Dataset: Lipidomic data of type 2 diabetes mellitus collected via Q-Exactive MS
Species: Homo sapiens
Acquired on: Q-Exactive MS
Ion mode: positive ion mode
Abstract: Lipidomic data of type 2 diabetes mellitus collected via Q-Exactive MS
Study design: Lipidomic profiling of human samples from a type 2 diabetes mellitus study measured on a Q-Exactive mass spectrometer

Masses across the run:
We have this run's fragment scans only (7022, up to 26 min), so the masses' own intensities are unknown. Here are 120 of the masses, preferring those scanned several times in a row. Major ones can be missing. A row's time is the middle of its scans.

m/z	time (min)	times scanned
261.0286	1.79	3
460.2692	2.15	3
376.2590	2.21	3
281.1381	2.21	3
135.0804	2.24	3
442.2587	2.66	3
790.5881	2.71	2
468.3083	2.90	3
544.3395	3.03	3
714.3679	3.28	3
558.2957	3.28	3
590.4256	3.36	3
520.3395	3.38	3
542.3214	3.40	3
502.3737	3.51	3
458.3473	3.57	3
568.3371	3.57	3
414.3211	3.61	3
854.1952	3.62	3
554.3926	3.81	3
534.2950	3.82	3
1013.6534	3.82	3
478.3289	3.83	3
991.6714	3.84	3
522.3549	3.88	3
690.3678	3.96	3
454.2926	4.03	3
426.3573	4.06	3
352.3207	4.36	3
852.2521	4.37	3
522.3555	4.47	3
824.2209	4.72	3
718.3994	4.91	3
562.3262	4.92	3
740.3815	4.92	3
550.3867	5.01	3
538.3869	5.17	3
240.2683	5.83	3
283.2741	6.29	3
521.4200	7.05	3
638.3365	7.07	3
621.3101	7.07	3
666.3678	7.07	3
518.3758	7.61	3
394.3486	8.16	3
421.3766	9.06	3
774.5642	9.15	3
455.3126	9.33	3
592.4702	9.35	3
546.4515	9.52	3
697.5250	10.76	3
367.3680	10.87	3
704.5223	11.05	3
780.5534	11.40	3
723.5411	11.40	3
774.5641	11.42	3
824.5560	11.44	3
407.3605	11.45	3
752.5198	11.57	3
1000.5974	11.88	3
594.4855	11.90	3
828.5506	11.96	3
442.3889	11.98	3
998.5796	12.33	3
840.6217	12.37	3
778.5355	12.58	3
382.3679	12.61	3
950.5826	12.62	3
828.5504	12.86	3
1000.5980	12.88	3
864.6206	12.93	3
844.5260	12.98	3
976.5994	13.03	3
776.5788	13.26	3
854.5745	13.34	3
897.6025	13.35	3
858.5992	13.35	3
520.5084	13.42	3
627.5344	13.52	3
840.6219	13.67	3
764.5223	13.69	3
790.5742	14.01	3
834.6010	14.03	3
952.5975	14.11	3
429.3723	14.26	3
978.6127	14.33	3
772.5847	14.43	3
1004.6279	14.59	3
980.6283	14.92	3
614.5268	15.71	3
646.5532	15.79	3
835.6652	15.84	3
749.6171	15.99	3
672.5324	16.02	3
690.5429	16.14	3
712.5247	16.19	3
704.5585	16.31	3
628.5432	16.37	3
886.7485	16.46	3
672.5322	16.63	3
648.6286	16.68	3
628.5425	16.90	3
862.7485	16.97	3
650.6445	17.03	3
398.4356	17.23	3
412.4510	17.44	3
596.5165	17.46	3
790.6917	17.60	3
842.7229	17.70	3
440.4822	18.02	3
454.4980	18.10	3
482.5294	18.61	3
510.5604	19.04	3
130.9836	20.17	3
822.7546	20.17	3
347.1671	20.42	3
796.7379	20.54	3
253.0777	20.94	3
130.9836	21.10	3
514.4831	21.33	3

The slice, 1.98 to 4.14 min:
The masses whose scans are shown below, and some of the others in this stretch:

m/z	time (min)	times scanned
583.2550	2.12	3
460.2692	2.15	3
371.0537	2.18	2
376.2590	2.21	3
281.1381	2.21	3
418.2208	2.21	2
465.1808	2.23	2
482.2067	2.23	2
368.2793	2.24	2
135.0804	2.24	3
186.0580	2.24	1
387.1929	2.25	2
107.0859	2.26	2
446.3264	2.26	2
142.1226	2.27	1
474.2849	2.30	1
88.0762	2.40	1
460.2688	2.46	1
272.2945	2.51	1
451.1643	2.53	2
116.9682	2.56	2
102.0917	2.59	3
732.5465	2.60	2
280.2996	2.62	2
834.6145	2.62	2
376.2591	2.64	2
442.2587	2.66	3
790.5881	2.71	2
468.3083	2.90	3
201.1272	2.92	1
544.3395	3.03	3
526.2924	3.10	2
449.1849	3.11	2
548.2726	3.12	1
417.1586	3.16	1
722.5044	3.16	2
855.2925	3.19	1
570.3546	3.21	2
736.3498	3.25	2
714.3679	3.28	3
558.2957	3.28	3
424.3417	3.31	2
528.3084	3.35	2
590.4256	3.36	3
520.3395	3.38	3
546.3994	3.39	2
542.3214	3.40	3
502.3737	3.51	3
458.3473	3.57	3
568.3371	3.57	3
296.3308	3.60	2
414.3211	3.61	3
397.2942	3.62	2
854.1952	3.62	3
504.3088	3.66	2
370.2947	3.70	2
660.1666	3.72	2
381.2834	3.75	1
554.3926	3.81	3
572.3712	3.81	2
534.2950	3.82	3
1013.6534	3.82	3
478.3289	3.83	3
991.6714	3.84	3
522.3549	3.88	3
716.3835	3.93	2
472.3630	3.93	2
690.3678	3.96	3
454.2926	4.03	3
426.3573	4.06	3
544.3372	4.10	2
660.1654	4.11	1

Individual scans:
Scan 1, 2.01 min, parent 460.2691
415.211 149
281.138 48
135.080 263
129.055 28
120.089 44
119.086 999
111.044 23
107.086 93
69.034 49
Low-mass fragments fit 135.080 C9H11O+, 119.086 C9H11+, 107.086 C8H11+.

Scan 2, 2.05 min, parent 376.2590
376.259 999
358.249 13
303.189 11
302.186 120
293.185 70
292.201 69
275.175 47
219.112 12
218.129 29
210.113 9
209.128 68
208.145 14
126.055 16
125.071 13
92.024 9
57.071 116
The ion is C21H34N3O3+.

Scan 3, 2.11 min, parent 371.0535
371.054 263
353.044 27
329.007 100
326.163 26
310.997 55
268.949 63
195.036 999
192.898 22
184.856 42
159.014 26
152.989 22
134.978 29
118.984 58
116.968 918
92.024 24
Likely metal adduct ion. (p = 0.78)

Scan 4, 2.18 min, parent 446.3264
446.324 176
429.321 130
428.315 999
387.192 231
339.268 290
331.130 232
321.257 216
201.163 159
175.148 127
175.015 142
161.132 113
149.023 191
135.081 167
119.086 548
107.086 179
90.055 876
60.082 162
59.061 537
The ion is C27H44NO4+.

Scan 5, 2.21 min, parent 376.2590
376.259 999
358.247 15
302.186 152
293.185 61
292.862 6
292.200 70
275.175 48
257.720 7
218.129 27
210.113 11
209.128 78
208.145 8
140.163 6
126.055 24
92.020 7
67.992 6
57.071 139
The ion is C21H34N3O3+. (p = 0.97). Class: Benzene and substituted derivatives.
Assigned peaks:
- 57.071 C4H9+
- 126.055 C6H8NO2+
- 208.145 C11H18N3O+
- 209.128 C11H17N2O2+
- 210.113 C11H16NO3+
- 218.129 C12H16N3O+
- 275.175 C16H23N2O2+
- 376.259 precursor

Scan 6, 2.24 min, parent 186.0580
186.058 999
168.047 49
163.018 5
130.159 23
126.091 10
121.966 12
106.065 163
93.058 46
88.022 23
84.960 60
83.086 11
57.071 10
Best ion formula, uncertain: C8H12NO2S+. (p = 0.62).
Assigned peaks:
- 57.071 C4H9+
- 83.086 C6H11+
- 88.022 C3H6NS+ (loss of C5H6O2)
- 93.058 C6H7N+•
- 106.065 C7H8N+ (loss of CH4O2S)
- 126.091 C7H12NO+ (loss of COS)
- 168.047 C8H10NOS+ (loss of H2O)
- 186.058 precursor

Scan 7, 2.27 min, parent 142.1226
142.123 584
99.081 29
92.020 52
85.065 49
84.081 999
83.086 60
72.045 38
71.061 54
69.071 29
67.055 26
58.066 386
Likely formula C8H15NO ([M+H]+, ion C8H16NO+). (p = 0.72).
Assigned peaks:
- 58.066 C3H8N+ (loss of C5H8O)
- 83.086 C6H11+ (loss of C2H5NO)
- 84.081 C5H10N+ (loss of C3H6O)
- 85.065 C5H9O+ (loss of C3H7N)
- 142.123 precursor

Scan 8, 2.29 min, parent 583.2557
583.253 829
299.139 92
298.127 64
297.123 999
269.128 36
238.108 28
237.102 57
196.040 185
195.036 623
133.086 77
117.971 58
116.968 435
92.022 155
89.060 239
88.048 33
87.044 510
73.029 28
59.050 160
Best ion formula, uncertain: C33H35N4O6+. (p = 0.66).
Assigned peaks:
- 59.050 C3H7O+
- 87.044 C4H7O2+
- 237.102 C15H13N2O+
- 299.139 C17H19N2O3+
- 583.253 precursor

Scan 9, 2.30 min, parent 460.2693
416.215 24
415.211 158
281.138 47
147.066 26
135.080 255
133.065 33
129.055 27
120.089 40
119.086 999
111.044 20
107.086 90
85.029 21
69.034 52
Formula candidates: C26H38NO6+, score 0.87. Under C26H38NO6+: assigned ions: 281.138 C15H21O5+, 135.080 C9H11O+, 119.086 C9H11+, 107.086 C8H11+, 69.034 C4H5O+.

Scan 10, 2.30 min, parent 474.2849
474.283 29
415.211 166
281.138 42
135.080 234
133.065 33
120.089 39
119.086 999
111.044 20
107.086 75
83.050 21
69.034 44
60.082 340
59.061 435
Low-mass fragments fit 135.080 C9H11O+, 119.086 C9H11+, 107.086 C8H11+.

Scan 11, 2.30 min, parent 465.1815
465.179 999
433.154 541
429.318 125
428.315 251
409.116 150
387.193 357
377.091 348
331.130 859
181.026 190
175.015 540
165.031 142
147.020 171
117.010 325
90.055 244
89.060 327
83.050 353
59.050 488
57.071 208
Low-mass fragments fit 90.055 C3H8NO2+, 89.060 C4H9O2+, 83.050 C5H7O+. Commonly read as 89.060 (polyethylene glycol unit), though other structures fit.

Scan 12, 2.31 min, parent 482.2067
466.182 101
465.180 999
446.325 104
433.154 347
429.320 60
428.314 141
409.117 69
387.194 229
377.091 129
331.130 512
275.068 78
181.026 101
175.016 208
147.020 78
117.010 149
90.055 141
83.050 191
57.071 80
Best ion formula, uncertain: C20H38NO8P2+.

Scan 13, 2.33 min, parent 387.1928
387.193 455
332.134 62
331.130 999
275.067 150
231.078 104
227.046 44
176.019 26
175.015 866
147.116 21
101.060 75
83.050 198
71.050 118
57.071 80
Best ion formula, uncertain: C21H27N2O5+. (p = 0.75).
Assigned peaks:
- 57.071 C4H9+
- 71.050 C4H7O+
- 83.050 C5H7O+
- 101.060 C5H9O2+
- 227.046 C12H7N2O3+
- 231.078 C12H11N2O3+
- 275.067 C13H11N2O5+
- 331.130 C17H19N2O5+ (loss of C4H8)
- 387.193 precursor

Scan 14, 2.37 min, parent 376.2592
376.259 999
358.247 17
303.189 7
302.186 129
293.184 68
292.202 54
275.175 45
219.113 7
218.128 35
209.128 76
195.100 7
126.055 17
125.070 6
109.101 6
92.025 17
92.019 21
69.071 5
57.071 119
The ion is C21H34N3O3+.

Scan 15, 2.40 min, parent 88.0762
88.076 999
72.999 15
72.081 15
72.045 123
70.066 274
Likely formula C4H9NO ([M+H]+, ion C4H10NO+). (p = 0.83).
Assigned peaks:
- 70.066 C4H8N+ (loss of H2O)
- 72.045 C3H6NO+ (loss of CH4)
- 88.076 precursor

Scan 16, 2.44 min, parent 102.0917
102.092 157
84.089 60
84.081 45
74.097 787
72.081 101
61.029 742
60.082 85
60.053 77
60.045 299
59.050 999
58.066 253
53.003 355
Best ion formula, uncertain: C5H12NO+. (p = 0.90).
Assigned peaks:
- 58.066 C3H8N+ (loss of C2H4O)
- 59.050 C3H7O+ (loss of C2H5N)
- 60.045 C2H6NO+ (loss of C3H6)
- 60.082 C3H10N+ (loss of C2H2O)
- 72.081 C4H10N+ (loss of CH2O)
- 74.097 C4H12N+ (loss of CO)
- 84.081 C5H10N+ (loss of H2O)
- 102.092 precursor

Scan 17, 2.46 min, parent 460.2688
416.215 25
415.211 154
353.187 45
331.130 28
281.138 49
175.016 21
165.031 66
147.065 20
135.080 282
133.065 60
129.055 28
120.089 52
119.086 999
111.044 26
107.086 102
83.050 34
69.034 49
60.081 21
Likely formula C26H34O6 ([M+NH4]+, ion C26H38NO6+). This scan alone may not settle the call. (p = 0.76).
Assigned peaks:
- 69.034 C4H5O+
- 107.086 C8H11+
- 119.086 C9H11+
- 133.065 C9H9O+
- 135.080 C9H11O+
- 415.211 C24H31O6+ (loss of C2H7N)

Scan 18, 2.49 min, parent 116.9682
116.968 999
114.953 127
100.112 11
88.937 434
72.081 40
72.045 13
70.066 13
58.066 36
Likely inorganic or metal-containing ion. (p = 0.80)

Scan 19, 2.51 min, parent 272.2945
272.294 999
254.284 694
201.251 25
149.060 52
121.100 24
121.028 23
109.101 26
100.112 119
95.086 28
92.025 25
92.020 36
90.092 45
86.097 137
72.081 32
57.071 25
Likely formula C17H37NO ([M+H]+, ion C17H38NO+).

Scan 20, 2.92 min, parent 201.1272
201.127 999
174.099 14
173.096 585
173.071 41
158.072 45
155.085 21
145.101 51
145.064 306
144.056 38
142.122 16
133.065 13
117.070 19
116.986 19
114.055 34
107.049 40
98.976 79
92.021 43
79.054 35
The ion is C14H17O+. This scan alone may not settle the call. (p = 0.93).
Candidates for C14H18O2 [M+H-H2O]+, with the chance of each:
- 3-(4-ethoxyphenyl)cyclohex-2-en-1-ol, CCOc1ccc(C2=CC(O)CCC2)cc1 0.12
- 6-(4-ethoxyphenyl)bicyclo[3.1.0]hexan-6-ol, CCOc1ccc(C2(O)C3CCCC32)cc1 0.04
- 3-(3-ethoxyphenyl)cyclohex-2-en-1-ol, CCOc1cccc(C2=CC(O)CCC2)c1 0.04
- cyclopenten-1-yl-(4-ethoxyphenyl)methanol, CCOc1ccc(C(O)C2=CCCC2)cc1 0.03
- other 0.77
Assigned peaks:
- 79.054 C6H7+
- 107.049 C7H7O+ (loss of C7H10)
- 145.064 C10H9O+ (loss of C4H8)
- 145.101 C11H13+ (loss of C3H4O)
- 173.096 C12H13O+ (loss of C2H4)
- 201.127 precursor

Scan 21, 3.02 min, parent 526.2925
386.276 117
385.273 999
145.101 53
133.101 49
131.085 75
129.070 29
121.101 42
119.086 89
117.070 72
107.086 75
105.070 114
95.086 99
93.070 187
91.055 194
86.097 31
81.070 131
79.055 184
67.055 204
Lipid: LPE 22:6 (C27H44NO7P, [M+H]+).
Assigned peaks:
- 67.055 C5H7+
- 79.055 C6H7+
- 81.070 C6H9+
- 91.055 C7H7+
- 93.070 C7H9+
- 95.086 C7H11+
- 105.070 C8H9+
- 107.086 C8H11+
- 117.070 C9H9+
- 119.086 C9H11+
- 121.101 C9H13+
- 131.085 C10H11+
- 133.101 C10H13+
- 145.101 C11H13+

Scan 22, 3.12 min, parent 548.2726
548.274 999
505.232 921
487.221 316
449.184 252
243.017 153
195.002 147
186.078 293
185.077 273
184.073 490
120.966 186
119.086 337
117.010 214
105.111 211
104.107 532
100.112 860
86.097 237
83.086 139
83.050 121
Comes out with scan 21, and together they fit one molecule, C27H44NO7P, as [M+H]+ there and [M+Na]+ here. So this ion is probably C27H44NNaO7P+.
Assigned peaks:
- 83.050 C5H7O+
- 83.086 C6H11+
- 86.097 C5H12N+
- 100.112 C6H14N+
- 104.107 C5H14NO+
- 119.086 C9H11+
- 195.002 C3H9NaO6P+
- 548.274 precursor

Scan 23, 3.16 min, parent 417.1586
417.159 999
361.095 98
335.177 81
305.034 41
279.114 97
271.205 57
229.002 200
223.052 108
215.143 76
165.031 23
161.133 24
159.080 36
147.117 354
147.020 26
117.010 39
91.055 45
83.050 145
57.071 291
[M+H]+ of C19H30O6P2; a weak lead is CC(C)(C)c1ccc(OP2OCC3(COP(O)OC3)CO2)c(C(C)(C)C)c1 or something close to it. (p = 0.51).
Candidates for C19H30O6P2 [M+H]+, with the chance of each:
- CC(C)(C)c1ccc(OP2OCC3(COP(O)OC3)CO2)c(C(C)(C)C)c1 0.39
- other 0.61
Assigned peaks:
- 57.071 C4H9+
- 83.050 C5H7O+
- 91.055 C7H7+
- 147.020 C5H8O3P+
- 147.117 C11H15+
- 161.133 C12H17+
- 279.114 C15H20O3P+
- 417.159 precursor

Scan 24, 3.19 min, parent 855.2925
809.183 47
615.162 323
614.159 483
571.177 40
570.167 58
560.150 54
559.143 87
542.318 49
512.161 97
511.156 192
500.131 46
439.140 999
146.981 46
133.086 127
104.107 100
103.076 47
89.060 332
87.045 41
Appears at about the same time as scan 23, and together they fit one molecule, C19H30O6P2, as [M+H]+ there and [2M+Na]+ here. Going by this scan only: Low-mass fragments fit 133.086 C6H13O3+, 104.107 C5H14NO+, 89.060 C4H9O2+. Commonly read as 89.060 (polyethylene glycol unit), though other structures fit.

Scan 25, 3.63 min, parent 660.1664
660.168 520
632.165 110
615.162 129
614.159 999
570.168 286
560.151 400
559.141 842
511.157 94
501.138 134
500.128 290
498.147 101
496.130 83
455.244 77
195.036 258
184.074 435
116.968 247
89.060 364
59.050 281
Low-mass fragments fit 89.060 C4H9O2+. Commonly read as 89.060 (polyethylene glycol unit), though other structures fit.

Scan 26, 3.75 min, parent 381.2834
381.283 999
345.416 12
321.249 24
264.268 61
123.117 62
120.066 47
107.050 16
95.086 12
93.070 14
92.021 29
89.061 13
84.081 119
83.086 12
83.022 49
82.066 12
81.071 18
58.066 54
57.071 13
Low-mass fragments fit 123.117 C9H15+, 120.066 C4H10NO3+, 107.050 C7H7O+, 95.086 C7H11+, 93.070 C7H9+, 89.061 C4H9O2+, 84.081 C5H10N+, 83.086 C6H11+, 82.066 C5H8N+, 81.071 C6H9+, 58.066 C3H8N+. Commonly read as 84.081 (lysine or pipecolate immonium), though other structures fit.

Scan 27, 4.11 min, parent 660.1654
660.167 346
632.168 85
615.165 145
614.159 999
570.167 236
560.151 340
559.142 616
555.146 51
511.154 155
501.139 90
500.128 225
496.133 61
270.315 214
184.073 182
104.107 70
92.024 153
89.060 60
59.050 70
Low-mass fragments fit 104.107 C5H14NO+, 89.060 C4H9O2+.

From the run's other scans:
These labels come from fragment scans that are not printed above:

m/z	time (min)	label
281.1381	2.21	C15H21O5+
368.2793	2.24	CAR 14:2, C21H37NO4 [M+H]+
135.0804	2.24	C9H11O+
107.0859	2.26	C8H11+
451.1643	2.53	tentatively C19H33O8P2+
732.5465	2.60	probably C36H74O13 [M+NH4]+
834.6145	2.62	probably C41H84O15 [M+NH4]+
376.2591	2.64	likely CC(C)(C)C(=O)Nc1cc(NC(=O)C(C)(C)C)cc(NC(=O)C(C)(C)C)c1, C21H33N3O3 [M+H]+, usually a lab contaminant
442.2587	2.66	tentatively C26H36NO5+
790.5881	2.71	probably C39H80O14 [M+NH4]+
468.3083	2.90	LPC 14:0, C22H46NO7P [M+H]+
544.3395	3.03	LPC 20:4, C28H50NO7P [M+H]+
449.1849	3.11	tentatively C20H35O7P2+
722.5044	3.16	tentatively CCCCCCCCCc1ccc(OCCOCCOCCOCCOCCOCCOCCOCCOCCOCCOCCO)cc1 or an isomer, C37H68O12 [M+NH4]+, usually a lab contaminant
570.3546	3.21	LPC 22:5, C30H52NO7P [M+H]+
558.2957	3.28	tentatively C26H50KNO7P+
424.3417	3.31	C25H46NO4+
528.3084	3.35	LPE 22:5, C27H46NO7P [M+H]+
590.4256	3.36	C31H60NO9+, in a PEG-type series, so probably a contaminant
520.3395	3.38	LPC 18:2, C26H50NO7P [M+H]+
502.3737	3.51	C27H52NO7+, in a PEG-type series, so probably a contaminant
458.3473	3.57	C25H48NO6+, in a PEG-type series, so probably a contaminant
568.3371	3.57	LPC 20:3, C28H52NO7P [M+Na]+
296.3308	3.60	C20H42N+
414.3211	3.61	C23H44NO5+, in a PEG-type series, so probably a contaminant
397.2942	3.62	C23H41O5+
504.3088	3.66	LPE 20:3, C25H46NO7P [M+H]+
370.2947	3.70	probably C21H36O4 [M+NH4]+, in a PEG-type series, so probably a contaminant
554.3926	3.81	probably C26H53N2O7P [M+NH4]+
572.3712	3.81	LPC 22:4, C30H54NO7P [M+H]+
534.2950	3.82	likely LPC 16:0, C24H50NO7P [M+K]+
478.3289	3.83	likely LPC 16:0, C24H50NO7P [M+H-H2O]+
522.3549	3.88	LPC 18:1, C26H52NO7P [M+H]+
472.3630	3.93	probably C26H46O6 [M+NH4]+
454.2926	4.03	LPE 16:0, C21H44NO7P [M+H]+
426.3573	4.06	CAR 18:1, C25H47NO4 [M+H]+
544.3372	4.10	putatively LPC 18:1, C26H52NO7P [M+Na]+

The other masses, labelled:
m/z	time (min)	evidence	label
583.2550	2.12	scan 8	tentatively C33H35N4O6+
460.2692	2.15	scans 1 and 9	unknown
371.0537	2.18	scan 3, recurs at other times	probably a metal adduct ion (perhaps background, or a peak's tail)
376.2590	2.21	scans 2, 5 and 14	probably C21H34N3O3+
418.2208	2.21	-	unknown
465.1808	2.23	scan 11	unknown
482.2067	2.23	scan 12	tentatively C20H38NO8P2+
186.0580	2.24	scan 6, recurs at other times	tentatively C8H12NO2S+ (perhaps background, or a peak's tail)
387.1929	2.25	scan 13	tentatively C21H27N2O5+
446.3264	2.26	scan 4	probably C27H44NO4+
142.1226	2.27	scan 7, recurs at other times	probably C8H15NO [M+H]+ (perhaps background, or a peak's tail)
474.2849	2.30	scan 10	unknown
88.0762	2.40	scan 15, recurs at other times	probably C4H9NO [M+H]+ (perhaps background, or a peak's tail)
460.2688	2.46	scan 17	probably C26H34O6 [M+NH4]+
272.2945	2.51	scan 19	probably C17H37NO [M+H]+
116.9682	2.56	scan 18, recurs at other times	probably an inorganic or metal-containing ion (perhaps background, or a peak's tail)
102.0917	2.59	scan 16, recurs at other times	tentatively C5H12NO+ (perhaps background, or a peak's tail)
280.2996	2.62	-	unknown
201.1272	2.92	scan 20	probably C14H17O+
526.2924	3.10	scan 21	LPE 22:6, C27H44NO7P [M+H]+
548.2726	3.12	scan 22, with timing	probably [M+Na]+ of the molecule that gives 526.2924 (LPE 22:6)
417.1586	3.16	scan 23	tentatively CC(C)(C)c1ccc(OP2OCC3(COP(O)OC3)CO2)c(C(C)(C)C)c1 or an isomer, C19H30O6P2 [M+H]+, usually a lab contaminant
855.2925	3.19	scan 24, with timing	probably [2M+Na]+ of the molecule that gives 417.1586 (C19H30O6P2), usually a lab contaminant
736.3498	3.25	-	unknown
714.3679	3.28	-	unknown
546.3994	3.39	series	likely an ethoxylated polymer, in a series 44.026 Da apart in neutral mass
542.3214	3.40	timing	probably [M+Na]+ of the molecule that gives 520.3395 (LPC 18:2)
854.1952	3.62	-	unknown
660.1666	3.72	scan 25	unknown
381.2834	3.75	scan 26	unknown
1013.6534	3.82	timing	probably [2M+Na]+ of the molecule that gives 534.2950 (likely LPC 16:0)
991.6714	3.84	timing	probably [2M+H]+ of the molecule that gives 534.2950 (likely LPC 16:0)
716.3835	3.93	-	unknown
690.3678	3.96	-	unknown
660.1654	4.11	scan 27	unknown

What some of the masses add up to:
- At 3.10 min, 2 masses probably come from one molecule, LPE 22:6 (C27H44NO7P): 526.2924 [M+H]+ and 548.2726 [M+Na]+.
- At 3.16 min, 2 masses probably come from one molecule, tentatively CC(C)(C)c1ccc(OP2OCC3(COP(O)OC3)CO2)c(C(C)(C)C)c1 or an isomer (C19H30O6P2), usually a lab contaminant: 417.1586 [M+H]+ and 855.2925 [2M+Na]+.
- At 3.38 min, 2 masses probably come from one molecule, LPC 18:2 (C26H50NO7P): 520.3395 [M+H]+ and 542.3214 [M+Na]+.
- At 3.82 min, 3 masses probably come from one molecule, likely LPC 16:0 (C24H50NO7P): 534.2950 [M+K]+, 991.6714 [2M+H]+ and 1013.6534 [2M+Na]+.